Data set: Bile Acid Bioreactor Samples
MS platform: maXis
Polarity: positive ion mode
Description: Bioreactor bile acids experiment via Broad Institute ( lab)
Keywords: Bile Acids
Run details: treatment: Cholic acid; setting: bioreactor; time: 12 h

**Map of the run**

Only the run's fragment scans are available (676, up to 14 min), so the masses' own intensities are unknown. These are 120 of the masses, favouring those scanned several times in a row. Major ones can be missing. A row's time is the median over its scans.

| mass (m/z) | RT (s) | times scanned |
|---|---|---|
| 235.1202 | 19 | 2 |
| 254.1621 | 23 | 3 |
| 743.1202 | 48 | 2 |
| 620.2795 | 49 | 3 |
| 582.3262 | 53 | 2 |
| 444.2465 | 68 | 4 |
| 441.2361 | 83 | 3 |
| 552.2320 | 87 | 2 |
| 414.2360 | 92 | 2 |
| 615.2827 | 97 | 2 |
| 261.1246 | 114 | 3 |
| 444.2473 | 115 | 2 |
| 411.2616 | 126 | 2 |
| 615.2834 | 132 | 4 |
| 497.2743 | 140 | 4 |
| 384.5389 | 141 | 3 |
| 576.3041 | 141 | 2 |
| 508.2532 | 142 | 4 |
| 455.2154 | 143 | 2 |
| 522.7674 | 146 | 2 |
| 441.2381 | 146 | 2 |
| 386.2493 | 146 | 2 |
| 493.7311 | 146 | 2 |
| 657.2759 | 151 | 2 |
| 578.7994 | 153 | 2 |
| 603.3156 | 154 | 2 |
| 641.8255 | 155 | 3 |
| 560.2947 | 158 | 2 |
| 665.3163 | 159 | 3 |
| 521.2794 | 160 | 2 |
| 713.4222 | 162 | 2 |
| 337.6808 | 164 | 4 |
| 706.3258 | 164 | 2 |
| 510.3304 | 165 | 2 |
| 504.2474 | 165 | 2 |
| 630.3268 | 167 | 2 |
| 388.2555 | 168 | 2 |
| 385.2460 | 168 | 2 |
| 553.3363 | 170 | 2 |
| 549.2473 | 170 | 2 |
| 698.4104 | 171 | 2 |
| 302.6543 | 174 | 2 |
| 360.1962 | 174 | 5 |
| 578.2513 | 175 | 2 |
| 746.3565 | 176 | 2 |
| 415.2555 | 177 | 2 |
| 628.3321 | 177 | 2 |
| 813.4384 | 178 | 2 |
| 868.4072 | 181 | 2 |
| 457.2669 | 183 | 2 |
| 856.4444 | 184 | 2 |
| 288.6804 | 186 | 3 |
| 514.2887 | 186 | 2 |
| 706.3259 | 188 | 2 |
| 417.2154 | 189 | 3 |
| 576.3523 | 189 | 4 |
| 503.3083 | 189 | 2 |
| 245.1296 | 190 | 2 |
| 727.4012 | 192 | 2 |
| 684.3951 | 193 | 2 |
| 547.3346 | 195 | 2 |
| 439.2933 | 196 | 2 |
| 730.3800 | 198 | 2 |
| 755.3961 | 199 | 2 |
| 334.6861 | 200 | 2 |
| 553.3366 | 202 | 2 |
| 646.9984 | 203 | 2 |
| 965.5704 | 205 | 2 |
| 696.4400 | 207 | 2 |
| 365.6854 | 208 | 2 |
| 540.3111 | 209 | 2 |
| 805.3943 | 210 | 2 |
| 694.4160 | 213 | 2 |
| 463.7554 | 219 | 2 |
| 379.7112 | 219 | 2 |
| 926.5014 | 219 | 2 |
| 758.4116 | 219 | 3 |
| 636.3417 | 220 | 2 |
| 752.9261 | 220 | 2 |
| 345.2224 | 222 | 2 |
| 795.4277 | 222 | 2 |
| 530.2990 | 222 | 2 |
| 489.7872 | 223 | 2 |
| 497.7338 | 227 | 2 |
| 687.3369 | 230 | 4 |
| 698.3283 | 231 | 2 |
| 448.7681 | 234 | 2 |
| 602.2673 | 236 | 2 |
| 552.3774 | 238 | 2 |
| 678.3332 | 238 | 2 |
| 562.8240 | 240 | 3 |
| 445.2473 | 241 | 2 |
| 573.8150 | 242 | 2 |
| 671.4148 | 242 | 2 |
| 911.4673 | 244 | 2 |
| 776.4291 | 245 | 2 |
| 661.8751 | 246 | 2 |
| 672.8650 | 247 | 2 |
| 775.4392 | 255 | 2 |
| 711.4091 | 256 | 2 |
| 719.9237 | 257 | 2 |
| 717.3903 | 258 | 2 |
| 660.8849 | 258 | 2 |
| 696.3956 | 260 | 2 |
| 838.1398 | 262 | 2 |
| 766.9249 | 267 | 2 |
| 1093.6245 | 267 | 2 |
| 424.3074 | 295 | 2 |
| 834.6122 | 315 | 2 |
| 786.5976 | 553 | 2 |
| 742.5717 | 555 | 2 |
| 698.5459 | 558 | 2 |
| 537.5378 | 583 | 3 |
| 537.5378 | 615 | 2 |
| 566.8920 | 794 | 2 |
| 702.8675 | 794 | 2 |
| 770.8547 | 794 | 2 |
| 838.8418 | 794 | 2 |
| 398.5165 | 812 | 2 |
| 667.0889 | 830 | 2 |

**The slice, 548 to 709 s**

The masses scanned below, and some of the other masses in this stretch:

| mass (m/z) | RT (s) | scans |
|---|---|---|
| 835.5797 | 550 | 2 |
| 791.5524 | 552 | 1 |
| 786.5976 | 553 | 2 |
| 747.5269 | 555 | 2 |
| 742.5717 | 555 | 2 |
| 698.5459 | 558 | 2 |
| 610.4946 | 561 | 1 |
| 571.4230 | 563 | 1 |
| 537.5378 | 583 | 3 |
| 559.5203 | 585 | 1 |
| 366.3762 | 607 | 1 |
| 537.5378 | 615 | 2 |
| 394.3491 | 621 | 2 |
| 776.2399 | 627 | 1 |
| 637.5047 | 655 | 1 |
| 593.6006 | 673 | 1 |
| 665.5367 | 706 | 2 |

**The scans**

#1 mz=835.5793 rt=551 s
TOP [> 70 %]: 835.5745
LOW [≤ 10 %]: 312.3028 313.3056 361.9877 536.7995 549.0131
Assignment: Ion formula C42H84NaO14+; adduct and structure open. This ion alone may not settle the call.

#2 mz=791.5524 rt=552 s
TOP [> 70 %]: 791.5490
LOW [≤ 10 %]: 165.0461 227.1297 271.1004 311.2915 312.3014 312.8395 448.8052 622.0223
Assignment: Ion formula C40H80NaO13+; adduct and structure open. This ion alone may not settle the call.

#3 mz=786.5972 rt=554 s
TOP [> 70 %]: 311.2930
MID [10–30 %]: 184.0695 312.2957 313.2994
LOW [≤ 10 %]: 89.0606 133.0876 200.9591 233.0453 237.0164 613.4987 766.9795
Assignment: Ion formula probably C40H84NO13+. This ion alone may not settle the call.

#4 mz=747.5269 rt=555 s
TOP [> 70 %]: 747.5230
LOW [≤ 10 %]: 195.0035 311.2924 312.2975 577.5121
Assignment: Ion formula C38H76NaO12+; adduct and structure open. This ion alone may not settle the call.

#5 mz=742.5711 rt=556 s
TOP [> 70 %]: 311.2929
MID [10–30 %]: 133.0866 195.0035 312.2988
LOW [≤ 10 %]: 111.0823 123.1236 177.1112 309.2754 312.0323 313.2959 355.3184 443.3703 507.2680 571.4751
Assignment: Ion formula C38H80NO12+; adduct and structure open. A better scan would help confirm this.

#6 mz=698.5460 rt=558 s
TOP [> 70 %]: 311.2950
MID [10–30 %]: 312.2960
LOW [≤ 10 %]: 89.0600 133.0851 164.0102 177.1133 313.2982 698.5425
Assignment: [M+NH4]+ of C36H72O11; a weak lead is CCCCCCCCCCCCCCCCCC(=O)OCCOCCOCCOCCOCCOCCOCCOCCOCCO or something close to it. Estimated probability 0.69. Likely class: Fatty Acyls.
Annotated peaks: 133.0851: C6H13O3+; 311.2950: C20H39O2+; 698.5425: C36H76NO11+ precursor

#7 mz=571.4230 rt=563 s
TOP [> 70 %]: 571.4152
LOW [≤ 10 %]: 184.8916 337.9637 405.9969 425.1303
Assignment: Ion formula probably C30H60NaO8+. This ion alone may not settle the call.

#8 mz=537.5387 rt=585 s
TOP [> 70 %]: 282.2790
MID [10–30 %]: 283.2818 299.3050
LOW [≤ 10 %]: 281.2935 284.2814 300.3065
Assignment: [M+H]+ of C34H68N2O2; a weak lead is N-[2-(hexadecanoylamino)ethyl]hexadecanamide, CCCCCCCCCCCCCCCC(=O)NCCNC(=O)CCCCCCCCCCCCCCC or something close to it. Estimated probability 0.68. Likely class: Fatty Acyls.
Annotated peaks: 282.2790: C18H36NO+; 299.3050: C18H39N2O+

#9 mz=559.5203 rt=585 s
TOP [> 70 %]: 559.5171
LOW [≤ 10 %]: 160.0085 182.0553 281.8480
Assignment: Elutes with scan 8, and the two masses fit one molecule, C34H68N2O2, as [M+H]+ there and [M+Na]+ here. The ion is then C34H68N2NaO2+.

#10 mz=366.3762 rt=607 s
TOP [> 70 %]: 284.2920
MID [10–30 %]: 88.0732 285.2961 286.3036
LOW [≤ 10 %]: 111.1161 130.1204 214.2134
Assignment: Ion formula C24H48NO+; adduct and structure open. A better scan would help confirm this.

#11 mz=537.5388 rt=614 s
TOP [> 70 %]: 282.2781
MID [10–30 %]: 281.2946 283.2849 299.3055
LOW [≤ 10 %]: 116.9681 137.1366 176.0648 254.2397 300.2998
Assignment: [M+H]+ of C34H68N2O2; a weak lead is N-[2-(hexadecanoylamino)ethyl]hexadecanamide, CCCCCCCCCCCCCCCC(=O)NCCNC(=O)CCCCCCCCCCCCCCC or something close to it. Estimated probability 0.67. Likely class: Fatty Acyls.
Annotated peaks: 281.2946: C18H37N2+; 282.2781: C18H36NO+; 299.3055: C18H39N2O+

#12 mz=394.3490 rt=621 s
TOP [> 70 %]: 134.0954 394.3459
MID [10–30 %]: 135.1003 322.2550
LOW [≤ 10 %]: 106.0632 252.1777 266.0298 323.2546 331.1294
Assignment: Ion formula C28H44N+; adduct and structure open. A better scan would help confirm this.

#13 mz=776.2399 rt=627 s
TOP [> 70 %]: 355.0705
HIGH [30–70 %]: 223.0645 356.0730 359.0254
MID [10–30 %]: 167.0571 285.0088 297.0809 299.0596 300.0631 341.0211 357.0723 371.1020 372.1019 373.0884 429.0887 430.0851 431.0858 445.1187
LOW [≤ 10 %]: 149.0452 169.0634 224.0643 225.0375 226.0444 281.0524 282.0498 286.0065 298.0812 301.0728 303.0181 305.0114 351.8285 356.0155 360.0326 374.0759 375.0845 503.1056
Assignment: Likely siloxane background ion. Estimated probability 0.95.

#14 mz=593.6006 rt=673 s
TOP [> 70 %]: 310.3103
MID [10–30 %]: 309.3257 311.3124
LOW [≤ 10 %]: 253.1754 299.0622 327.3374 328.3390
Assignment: [M+H]+ of C38H76N2O2; probably CCCCCCCCCCCCCCCCCC(=O)NCCNC(=O)CCCCCCCCCCCCCCCCC or a near isomer. Estimated probability 0.75. Likely class: Fatty Acyls.
Annotated peaks: 309.3257: C20H41N2+; 310.3103: C20H40NO+; 327.3374: C20H43N2O+

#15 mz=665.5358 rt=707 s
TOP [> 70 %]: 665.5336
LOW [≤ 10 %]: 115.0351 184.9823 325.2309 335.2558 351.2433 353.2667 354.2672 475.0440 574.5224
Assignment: Ion formula probably C38H74NaO7+. A better scan would help confirm this.

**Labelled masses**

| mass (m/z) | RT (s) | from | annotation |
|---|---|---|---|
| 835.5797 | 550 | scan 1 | probably C42H84NaO14+ |
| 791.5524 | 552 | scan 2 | probably C40H80NaO13+ |
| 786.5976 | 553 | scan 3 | tentatively C40H84NO13+ |
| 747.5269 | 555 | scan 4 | probably C38H76NaO12+ |
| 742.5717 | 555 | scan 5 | probably C38H80NO12+ |
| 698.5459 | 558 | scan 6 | tentatively CCCCCCCCCCCCCCCCCC(=O)OCCOCCOCCOCCOCCOCCOCCOCCOCCO or an isomer, C36H72O11 [M+NH4]+, usually a lab contaminant |
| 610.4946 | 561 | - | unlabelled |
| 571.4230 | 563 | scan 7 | tentatively C30H60NaO8+ |
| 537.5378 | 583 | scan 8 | tentatively N-[2-(hexadecanoylamino)ethyl]hexadecanamide or an isomer, C34H68N2O2 [M+H]+, usually a lab contaminant |
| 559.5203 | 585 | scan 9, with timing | probably [M+Na]+ of the molecule that gives 537.5378 (tentatively N-[2-(hexadecanoylamino)ethyl]hexadecanamide or an isomer), usually a lab contaminant |
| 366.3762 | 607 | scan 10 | probably C24H48NO+ |
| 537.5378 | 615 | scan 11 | tentatively N-[2-(hexadecanoylamino)ethyl]hexadecanamide or an isomer, C34H68N2O2 [M+H]+, usually a lab contaminant |
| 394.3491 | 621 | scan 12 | probably C28H44N+ |
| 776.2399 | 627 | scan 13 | probably a siloxane background ion |
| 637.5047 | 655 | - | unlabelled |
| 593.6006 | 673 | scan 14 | likely CCCCCCCCCCCCCCCCCC(=O)NCCNC(=O)CCCCCCCCCCCCCCCCC or an isomer, C38H76N2O2 [M+H]+, usually a lab contaminant |
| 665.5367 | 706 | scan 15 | tentatively C38H74NaO7+ |

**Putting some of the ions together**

- At 583 s, 2 masses probably come from one molecule, tentatively N-[2-(hexadecanoylamino)ethyl]hexadecanamide or an isomer (C34H68N2O2), usually a lab contaminant: 537.5378 [M+H]+ and 559.5203 [M+Na]+.